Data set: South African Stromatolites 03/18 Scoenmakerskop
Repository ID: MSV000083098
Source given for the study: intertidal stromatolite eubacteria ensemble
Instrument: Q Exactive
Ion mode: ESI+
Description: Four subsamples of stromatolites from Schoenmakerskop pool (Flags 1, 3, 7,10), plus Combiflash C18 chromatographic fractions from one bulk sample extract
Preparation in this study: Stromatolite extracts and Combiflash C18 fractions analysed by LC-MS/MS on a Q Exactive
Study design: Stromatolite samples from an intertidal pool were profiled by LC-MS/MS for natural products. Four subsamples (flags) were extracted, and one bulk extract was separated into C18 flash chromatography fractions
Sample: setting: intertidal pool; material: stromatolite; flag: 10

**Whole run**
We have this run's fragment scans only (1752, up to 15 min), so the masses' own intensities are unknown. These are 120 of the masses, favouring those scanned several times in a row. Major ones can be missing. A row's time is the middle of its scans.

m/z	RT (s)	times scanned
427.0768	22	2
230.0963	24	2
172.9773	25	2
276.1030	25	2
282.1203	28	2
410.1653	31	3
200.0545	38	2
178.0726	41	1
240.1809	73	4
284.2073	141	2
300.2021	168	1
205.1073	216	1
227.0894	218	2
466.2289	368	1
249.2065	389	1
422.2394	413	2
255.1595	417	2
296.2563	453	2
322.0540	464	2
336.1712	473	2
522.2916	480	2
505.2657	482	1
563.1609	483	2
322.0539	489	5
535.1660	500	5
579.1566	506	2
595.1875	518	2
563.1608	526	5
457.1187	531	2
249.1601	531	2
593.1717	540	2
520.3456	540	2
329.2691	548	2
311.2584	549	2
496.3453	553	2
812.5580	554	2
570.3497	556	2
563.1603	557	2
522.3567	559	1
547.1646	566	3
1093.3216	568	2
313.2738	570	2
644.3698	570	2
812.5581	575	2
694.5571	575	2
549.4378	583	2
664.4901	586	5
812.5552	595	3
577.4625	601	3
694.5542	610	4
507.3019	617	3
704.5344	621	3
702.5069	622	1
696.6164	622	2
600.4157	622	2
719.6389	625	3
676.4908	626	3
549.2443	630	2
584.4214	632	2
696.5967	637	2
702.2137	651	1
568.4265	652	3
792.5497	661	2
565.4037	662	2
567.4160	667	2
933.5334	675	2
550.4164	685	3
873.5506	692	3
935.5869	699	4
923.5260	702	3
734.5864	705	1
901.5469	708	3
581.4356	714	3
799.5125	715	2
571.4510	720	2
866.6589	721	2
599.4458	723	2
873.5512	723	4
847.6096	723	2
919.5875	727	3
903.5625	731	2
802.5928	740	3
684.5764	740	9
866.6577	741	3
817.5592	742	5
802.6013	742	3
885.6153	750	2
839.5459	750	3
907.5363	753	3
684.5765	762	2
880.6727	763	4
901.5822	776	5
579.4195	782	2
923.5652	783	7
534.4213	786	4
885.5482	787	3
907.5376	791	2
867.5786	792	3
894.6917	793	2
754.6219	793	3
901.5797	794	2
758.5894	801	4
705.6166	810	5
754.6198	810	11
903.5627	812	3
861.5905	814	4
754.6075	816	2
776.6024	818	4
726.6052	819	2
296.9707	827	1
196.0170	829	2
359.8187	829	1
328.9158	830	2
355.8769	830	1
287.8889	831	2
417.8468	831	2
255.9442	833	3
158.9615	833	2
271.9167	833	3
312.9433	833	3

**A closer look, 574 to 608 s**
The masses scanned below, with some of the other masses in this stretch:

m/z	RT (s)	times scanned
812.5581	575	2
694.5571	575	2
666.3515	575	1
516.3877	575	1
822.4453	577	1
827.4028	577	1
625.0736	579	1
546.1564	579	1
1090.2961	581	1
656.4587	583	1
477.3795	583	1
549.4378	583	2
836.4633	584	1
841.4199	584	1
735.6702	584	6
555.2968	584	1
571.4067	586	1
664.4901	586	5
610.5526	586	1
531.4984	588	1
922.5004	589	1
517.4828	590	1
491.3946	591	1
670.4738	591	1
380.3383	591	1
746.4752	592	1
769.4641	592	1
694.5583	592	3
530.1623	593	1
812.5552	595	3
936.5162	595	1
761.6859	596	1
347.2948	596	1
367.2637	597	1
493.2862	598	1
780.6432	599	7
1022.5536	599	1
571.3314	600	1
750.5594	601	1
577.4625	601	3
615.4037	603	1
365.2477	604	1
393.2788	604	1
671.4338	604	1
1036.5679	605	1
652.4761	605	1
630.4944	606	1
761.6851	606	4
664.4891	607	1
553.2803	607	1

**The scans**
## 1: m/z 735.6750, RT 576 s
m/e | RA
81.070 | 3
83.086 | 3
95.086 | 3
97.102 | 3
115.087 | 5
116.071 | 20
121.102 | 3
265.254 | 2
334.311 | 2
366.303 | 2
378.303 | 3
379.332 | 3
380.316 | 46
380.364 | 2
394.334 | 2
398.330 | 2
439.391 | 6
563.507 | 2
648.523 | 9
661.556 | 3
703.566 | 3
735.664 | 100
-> Fragments with one fitting formula: 121.102 C9H13+, 116.071 C5H10NO2+, 115.087 C5H11N2O+, 97.102 C7H13+, 95.086 C7H11+, 83.086 C6H11+, 81.070 C6H9+. Formula: undetermined. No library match.

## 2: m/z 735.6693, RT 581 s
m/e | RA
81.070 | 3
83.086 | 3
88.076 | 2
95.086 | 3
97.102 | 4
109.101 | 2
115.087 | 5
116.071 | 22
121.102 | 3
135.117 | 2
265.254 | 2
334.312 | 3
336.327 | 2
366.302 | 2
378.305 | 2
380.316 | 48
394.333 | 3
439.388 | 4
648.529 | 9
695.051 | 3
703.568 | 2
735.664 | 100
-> Fragments with one fitting formula: 121.102 C9H13+, 116.071 C5H10NO2+, 115.087 C5H11N2O+, 97.102 C7H13+, 95.086 C7H11+, 83.086 C6H11+, 81.070 C6H9+. Formula: undetermined. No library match.

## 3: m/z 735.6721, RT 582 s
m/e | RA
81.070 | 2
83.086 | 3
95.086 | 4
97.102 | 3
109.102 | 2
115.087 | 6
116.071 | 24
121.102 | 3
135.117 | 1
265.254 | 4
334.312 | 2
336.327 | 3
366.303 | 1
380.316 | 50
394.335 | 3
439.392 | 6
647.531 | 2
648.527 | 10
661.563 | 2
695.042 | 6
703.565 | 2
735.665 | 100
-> Fragments with one fitting formula: 121.102 C9H13+, 116.071 C5H10NO2+, 115.087 C5H11N2O+, 97.102 C7H13+, 95.086 C7H11+, 83.086 C6H11+. Formula: undetermined. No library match.

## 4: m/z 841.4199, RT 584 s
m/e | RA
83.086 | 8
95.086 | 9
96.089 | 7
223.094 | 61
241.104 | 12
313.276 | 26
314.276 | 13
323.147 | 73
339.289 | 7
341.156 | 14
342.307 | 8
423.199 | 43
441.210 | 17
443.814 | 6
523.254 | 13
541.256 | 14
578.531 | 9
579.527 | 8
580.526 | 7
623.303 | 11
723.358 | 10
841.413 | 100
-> Fragments with one fitting formula: 95.086 C7H11+, 83.086 C6H11+. Formula: undetermined. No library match.

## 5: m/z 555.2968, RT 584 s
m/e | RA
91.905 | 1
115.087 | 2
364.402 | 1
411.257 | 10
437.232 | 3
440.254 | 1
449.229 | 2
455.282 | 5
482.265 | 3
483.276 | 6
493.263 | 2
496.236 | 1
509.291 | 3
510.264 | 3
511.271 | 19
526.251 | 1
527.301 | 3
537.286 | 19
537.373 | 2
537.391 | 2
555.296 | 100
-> Precursor loses H2O to 537.286, CO to 527.301, CH2O2 to 509.291. Fragments with one fitting formula: 115.087 C5H11N2O+. Ranked ion formulas (unconfirmed): C33H39N4O4+, score 0.47. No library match.

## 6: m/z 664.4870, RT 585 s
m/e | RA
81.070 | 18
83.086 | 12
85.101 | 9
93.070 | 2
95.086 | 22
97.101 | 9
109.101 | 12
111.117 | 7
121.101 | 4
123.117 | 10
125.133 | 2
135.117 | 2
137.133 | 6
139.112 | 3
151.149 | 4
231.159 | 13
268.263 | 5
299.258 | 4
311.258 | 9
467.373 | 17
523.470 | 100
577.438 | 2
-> Fragments with one fitting formula: 137.133 C10H17+, 123.117 C9H15+, 111.117 C8H15+, 109.101 C8H13+, 97.101 C7H13+, 95.086 C7H11+, 85.101 C6H13+, 83.086 C6H11+, 81.070 C6H9+. Formula: undetermined. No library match.

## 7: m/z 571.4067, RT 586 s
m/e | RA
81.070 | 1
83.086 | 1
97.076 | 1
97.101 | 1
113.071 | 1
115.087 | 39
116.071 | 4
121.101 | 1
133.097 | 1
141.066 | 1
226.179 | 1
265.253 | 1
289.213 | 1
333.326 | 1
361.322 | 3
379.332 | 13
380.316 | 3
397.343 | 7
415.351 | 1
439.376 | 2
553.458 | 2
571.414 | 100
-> Fragments with one fitting formula: 116.071 C5H10NO2+, 115.087 C5H11N2O+. Ranked ion formulas (unconfirmed): C29H55N4O7+, score 0.33. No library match.

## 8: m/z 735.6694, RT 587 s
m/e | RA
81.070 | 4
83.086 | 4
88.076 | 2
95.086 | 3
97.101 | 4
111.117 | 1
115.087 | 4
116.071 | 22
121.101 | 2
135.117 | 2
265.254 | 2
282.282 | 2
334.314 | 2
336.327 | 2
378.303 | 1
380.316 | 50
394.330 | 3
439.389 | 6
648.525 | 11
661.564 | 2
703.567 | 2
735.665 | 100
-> Fragments with one fitting formula: 116.071 C5H10NO2+, 115.087 C5H11N2O+, 97.101 C7H13+, 95.086 C7H11+, 83.086 C6H11+, 81.070 C6H9+. Formula: undetermined. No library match.

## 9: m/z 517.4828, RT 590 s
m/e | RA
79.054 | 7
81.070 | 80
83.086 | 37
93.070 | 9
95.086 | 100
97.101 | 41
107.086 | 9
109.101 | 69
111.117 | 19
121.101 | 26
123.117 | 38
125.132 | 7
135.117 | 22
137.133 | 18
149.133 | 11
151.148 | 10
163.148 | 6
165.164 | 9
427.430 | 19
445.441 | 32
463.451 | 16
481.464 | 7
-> C31H65O5+; most likely C31H64O5 as [M+H]+. No structure assigned. (p = 0.97). Class: Fatty Acyls.
Peaks: m/z 79.054 C6H7+ | m/z 81.070 C6H9+ | m/z 83.086 C6H11+ | m/z 93.070 C7H9+ | m/z 95.086 C7H11+ | m/z 97.101 C7H13+ | m/z 107.086 C8H11+ | m/z 109.101 C8H13+ | m/z 111.117 C8H15+ | m/z 121.101 C9H13+ | m/z 123.117 C9H15+ | m/z 125.132 C9H17+ | m/z 135.117 C10H15+ | m/z 137.133 C10H17+ | m/z 149.133 C11H17+ | m/z 151.148 C11H19+ | m/z 163.148 C12H19+ | m/z 165.164 C12H21+ | m/z 427.430 C31H55+ | m/z 445.441 C31H57O+ | m/z 463.451 C31H59O2+ | m/z 481.464 C31H61O3+

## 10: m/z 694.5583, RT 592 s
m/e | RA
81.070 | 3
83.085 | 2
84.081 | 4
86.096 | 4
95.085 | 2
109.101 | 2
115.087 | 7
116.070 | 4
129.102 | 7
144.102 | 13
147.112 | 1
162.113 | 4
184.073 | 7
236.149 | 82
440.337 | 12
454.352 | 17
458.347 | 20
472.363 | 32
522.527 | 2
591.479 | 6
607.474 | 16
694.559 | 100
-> Fragments with one fitting formula: 162.113 C7H16NO3+, 144.102 C7H14NO2+, 129.102 C6H13N2O+, 115.087 C5H11N2O+, 86.096 C5H12N+, 84.081 C5H10N+. Formula: undetermined. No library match.

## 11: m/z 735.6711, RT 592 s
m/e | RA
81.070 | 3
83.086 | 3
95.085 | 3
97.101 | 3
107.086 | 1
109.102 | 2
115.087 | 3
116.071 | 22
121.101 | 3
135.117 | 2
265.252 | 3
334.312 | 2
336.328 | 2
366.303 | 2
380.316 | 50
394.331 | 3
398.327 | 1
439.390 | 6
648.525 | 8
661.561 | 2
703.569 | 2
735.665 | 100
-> Fragments with one fitting formula: 121.101 C9H13+, 116.071 C5H10NO2+, 115.087 C5H11N2O+, 97.101 C7H13+, 95.085 C7H11+, 83.086 C6H11+, 81.070 C6H9+. Formula: undetermined. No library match.

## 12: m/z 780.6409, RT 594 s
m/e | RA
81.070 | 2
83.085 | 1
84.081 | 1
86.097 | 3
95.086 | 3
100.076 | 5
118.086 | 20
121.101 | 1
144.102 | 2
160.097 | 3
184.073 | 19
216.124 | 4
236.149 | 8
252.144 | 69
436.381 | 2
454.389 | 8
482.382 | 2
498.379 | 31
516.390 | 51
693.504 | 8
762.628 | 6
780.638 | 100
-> Fragments with one fitting formula: 118.086 C5H12NO2+, 100.076 C5H10NO+. Formula: undetermined. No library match.

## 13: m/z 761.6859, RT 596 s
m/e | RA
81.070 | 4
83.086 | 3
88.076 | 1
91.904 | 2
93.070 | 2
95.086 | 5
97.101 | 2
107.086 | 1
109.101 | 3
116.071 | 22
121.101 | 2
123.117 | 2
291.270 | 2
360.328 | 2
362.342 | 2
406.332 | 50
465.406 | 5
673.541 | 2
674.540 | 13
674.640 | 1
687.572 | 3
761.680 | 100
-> Fragments with one fitting formula: 116.071 C5H10NO2+, 109.101 C8H13+, 95.086 C7H11+, 83.086 C6H11+, 81.070 C6H9+. Formula: undetermined. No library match.

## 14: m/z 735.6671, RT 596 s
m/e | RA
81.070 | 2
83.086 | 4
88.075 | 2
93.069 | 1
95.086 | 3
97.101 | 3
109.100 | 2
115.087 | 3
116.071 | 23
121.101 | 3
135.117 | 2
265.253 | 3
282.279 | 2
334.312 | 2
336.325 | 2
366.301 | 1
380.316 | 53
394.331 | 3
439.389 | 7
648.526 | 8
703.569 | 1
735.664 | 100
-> Fragments with one fitting formula: 116.071 C5H10NO2+, 115.087 C5H11N2O+, 97.101 C7H13+, 95.086 C7H11+, 83.086 C6H11+. Formula: undetermined. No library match.

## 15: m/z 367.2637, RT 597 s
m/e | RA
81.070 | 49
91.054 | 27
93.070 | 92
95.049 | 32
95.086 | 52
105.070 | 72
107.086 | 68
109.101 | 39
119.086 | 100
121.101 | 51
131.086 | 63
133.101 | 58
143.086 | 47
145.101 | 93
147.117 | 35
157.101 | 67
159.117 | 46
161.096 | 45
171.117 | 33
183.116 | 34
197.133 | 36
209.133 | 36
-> Composition C25H35O2+; not identified further. (p = 0.99). Class: Prenol lipids.
Peaks: m/z 81.070 C6H9+ | m/z 91.054 C7H7+ | m/z 93.070 C7H9+ | m/z 95.049 C6H7O+ | m/z 95.086 C7H11+ | m/z 105.070 C8H9+ | m/z 107.086 C8H11+ | m/z 109.101 C8H13+ | m/z 119.086 C9H11+ | m/z 121.101 C9H13+ | m/z 131.086 C10H11+ | m/z 133.101 C10H13+ | m/z 143.086 C11H11+ | m/z 145.101 C11H13+ | m/z 147.117 C11H15+ | m/z 157.101 C12H13+ | m/z 159.117 C12H15+ | m/z 161.096 C11H13O+ | m/z 171.117 C13H15+ | m/z 183.116 C14H15+ | m/z 197.133 C15H17+ | m/z 209.133 C16H17+
Possible structures (probability): CC(C=O)=CC=CC=C(C)C=CC=C(C)C=CC1C(C)=CC(O)CC1(C)C as [M+H]+, p=19% | CC(C=O)=CC=CC=C(C)C=CC=C(C)C=CC1(O)C(C)(C)CCCC1(C)O as [M+H-H2O]+, p=8% | other, p=73%

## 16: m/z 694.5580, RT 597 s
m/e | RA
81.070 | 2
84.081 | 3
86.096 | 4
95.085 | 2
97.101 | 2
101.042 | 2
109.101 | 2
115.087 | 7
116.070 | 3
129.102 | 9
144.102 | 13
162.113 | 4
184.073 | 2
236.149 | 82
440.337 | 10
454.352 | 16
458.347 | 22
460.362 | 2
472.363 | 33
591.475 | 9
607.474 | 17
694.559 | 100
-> Fragments with one fitting formula: 162.113 C7H16NO3+, 144.102 C7H14NO2+, 115.087 C5H11N2O+. Formula: undetermined. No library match.

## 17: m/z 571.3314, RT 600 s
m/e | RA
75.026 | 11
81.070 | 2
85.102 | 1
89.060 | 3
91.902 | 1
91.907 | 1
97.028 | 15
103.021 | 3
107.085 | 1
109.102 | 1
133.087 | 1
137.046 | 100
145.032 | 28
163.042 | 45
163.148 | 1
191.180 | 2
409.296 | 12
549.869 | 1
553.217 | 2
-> Fragments with one fitting formula: 137.046 C5H5N4O+, 97.028 C5H5O2+. Formula: undetermined. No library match.

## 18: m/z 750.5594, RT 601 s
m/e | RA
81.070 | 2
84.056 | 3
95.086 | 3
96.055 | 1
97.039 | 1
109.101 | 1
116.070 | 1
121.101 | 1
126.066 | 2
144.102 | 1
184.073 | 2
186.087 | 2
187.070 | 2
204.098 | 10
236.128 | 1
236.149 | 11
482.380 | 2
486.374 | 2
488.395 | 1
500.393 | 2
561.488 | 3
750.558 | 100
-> Fragments with one fitting formula: 126.066 C5H8N3O+, 121.101 C9H13+, 116.070 C5H10NO2+, 109.101 C8H13+, 97.039 C4H5N2O+, 96.055 C4H6N3+, 95.086 C7H11+, 84.056 C3H6N3+, 81.070 C6H9+. Formula: undetermined. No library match.

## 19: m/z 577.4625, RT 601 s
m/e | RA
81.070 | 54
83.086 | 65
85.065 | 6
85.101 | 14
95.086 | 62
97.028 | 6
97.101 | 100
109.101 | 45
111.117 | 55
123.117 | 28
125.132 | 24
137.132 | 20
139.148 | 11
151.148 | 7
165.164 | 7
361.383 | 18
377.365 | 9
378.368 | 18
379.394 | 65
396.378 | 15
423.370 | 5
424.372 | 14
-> Ranked ion formulas (unconfirmed): C39H61O3+, score 0.72. Under C39H61O3+: fragment formulas: 379.394 C26H51O+, 361.383 C26H49+, 165.164 C12H21+, 151.148 C11H19+, 139.148 C10H19+, 137.132 C10H17+, 125.132 C9H17+, 123.117 C9H15+, 111.117 C8H15+, 109.101 C8H13+, 97.101 C7H13+, 97.028 C5H5O2+, 95.086 C7H11+, 85.101 C6H13+, 85.065 C5H9O+, 83.086 C6H11+, 81.070 C6H9+. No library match.

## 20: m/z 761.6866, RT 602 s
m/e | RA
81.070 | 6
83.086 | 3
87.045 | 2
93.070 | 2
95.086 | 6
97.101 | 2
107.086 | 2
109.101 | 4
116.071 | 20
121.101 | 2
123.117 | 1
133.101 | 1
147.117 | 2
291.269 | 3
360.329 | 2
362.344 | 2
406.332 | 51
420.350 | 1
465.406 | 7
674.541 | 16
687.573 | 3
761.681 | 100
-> Fragments with one fitting formula: 116.071 C5H10NO2+, 109.101 C8H13+, 95.086 C7H11+, 83.086 C6H11+, 81.070 C6H9+. Formula: undetermined. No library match.

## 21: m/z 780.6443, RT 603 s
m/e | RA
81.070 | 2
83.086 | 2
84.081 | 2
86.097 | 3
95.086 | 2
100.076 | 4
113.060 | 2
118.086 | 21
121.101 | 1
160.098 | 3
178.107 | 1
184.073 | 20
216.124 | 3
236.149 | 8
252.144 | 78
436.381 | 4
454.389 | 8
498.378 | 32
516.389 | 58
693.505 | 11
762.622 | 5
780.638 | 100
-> Fragments with one fitting formula: 118.086 C5H12NO2+, 100.076 C5H10NO+. Formula: undetermined. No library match.

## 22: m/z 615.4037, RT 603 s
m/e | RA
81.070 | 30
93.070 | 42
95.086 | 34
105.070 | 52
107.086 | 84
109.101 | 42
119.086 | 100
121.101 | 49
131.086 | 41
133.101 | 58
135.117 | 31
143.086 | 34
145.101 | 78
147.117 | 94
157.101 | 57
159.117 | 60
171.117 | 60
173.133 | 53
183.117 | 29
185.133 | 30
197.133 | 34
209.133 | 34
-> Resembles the [M+H]+ spectrum of Nostoxanthin (CC(C=CC=C(C)C=CC1=C(C)CC(O)C(O)C1(C)C)=CC=CC=C(C)C=CC=C(C)C=CC1=C(C)CC(O)C(O)C1(C)C, m/z 601.4251); the precursor differs by +O -H2. That gives C40H54O5 ([M+H]+). Reads as CH2 oxidized to a carbonyl. Treat the relationship as a lead only.
Peaks: m/z 93.070 C7H9+ | m/z 95.086 C7H11+ | m/z 105.070 C8H9+ | m/z 107.086 C8H11+ | m/z 109.101 C8H13+ | m/z 119.086 C9H11+ | m/z 121.101 C9H13+ | m/z 131.086 C10H11+ | m/z 133.101 C10H13+ | m/z 135.117 C10H15+ | m/z 143.086 C11H11+ | m/z 145.101 C11H13+ | m/z 147.117 C11H15+ | m/z 157.101 C12H13+ | m/z 159.117 C12H15+ | m/z 171.117 C13H15+ | m/z 173.133 C13H17+ | m/z 183.117 C14H15+ | m/z 185.133 C14H17+ | m/z 197.133 C15H17+ | m/z 209.133 C16H17+

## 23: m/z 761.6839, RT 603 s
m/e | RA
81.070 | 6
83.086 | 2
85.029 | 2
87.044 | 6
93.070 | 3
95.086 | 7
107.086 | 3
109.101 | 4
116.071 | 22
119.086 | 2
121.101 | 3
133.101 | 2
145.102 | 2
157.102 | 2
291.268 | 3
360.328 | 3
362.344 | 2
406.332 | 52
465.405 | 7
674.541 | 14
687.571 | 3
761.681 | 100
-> Fragments with one fitting formula: 121.101 C9H13+, 116.071 C5H10NO2+, 109.101 C8H13+, 107.086 C8H11+, 95.086 C7H11+, 87.044 C4H7O2+, 81.070 C6H9+. Formula: undetermined. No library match.

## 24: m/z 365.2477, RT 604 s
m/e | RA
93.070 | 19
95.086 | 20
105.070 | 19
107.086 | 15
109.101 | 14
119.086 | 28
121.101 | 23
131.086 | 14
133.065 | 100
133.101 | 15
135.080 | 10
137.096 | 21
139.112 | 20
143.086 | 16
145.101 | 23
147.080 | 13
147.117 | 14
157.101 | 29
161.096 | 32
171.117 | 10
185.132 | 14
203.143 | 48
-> C25H33O2+; most likely C25H32O2 as [M+H]+. No structure assigned. (p = 0.99). Class: Prenol lipids.
Peaks: m/z 93.070 C7H9+ | m/z 95.086 C7H11+ | m/z 105.070 C8H9+ | m/z 107.086 C8H11+ | m/z 109.101 C8H13+ | m/z 119.086 C9H11+ | m/z 121.101 C9H13+ | m/z 131.086 C10H11+ | m/z 133.065 C9H9O+ | m/z 133.101 C10H13+ | m/z 135.080 C9H11O+ | m/z 137.096 C9H13O+ | m/z 139.112 C9H15O+ | m/z 143.086 C11H11+ | m/z 145.101 C11H13+ | m/z 147.080 C10H11O+ | m/z 147.117 C11H15+ | m/z 157.101 C12H13+ | m/z 161.096 C11H13O+ | m/z 171.117 C13H15+ | m/z 185.132 C14H17+ | m/z 203.143 C14H19O+
Possible structures for C25H32O2 [M+H]+ (probability): CC(C=O)=CC=CC=C(C)C=CC=C(C)C=CC1=C(C)C(=O)CCC1(C)C (in silico), p=9% | CC(C=CC1=C(O)CCCC1(C)C)=CC=CC(C)=Cc1ccc(O)c(C)c1, p=4% | other, p=87%

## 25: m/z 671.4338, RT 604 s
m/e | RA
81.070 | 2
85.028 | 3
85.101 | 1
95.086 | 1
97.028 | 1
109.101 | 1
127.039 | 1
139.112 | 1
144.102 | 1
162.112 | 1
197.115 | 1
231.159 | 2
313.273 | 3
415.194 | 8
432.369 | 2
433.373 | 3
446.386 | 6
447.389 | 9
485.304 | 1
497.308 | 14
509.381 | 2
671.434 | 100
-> Precursor loses C6H10O5 to 509.381. Fragments with one fitting formula: 144.102 C7H14NO2+, 127.039 C6H7O3+, 109.101 C8H13+, 97.028 C5H5O2+, 95.086 C7H11+, 85.101 C6H13+, 85.028 C4H5O2+, 81.070 C6H9+. Formula: undetermined. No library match.

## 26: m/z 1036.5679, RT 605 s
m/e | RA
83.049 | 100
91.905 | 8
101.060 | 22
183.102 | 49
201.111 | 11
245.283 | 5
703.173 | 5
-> Best ion formula, uncertain: C50H86NO21+. (p = 0.66).
Peaks: m/z 83.049 C5H7O+ | m/z 101.060 C5H9O2+ | m/z 183.102 C10H15O3+ | m/z 201.111 C10H17O4+

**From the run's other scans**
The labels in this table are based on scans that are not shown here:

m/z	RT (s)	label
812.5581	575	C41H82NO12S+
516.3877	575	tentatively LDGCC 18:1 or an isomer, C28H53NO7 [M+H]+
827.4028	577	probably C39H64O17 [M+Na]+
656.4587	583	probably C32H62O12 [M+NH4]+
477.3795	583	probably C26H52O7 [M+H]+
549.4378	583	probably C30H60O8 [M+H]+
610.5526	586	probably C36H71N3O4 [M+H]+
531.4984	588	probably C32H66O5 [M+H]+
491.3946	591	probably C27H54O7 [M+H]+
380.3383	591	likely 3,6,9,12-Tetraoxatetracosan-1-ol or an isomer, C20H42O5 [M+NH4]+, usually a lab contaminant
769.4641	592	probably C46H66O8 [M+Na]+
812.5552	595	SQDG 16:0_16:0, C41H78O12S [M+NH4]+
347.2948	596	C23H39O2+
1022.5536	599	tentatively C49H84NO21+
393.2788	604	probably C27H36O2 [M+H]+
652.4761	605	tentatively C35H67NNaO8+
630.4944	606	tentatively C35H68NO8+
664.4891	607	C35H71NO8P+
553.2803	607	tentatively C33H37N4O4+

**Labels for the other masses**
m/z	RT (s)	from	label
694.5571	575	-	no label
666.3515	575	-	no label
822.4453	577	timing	probably [M+NH4]+ of the molecule that gives 827.4028 (C39H64O17)
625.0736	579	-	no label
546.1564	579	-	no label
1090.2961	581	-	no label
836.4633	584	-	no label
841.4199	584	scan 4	no label
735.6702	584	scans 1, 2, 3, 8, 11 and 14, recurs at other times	no label (perhaps background, or a peak's tail)
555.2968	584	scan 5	no label
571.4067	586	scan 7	no label
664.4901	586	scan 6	no label
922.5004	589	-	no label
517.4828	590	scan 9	probably C31H64O5 [M+H]+
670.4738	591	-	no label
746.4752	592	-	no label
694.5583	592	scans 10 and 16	no label
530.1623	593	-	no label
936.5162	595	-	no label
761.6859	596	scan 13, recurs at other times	no label (perhaps background, or a peak's tail)
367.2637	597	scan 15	C25H35O2+
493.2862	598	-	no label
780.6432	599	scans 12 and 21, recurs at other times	no label (perhaps background, or a peak's tail)
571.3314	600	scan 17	no label
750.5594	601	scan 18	no label
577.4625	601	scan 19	no label
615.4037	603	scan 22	probably C40H54O5 [M+H]+
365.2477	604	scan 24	probably C25H32O2 [M+H]+
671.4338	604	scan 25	no label
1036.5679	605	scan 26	tentatively C50H86NO21+
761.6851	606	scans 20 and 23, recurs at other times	no label (perhaps background, or a peak's tail)

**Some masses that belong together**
- At 577 s, 2 masses probably come from one molecule, C39H64O17: 827.4028 [M+Na]+ and 822.4453 [M+NH4]+.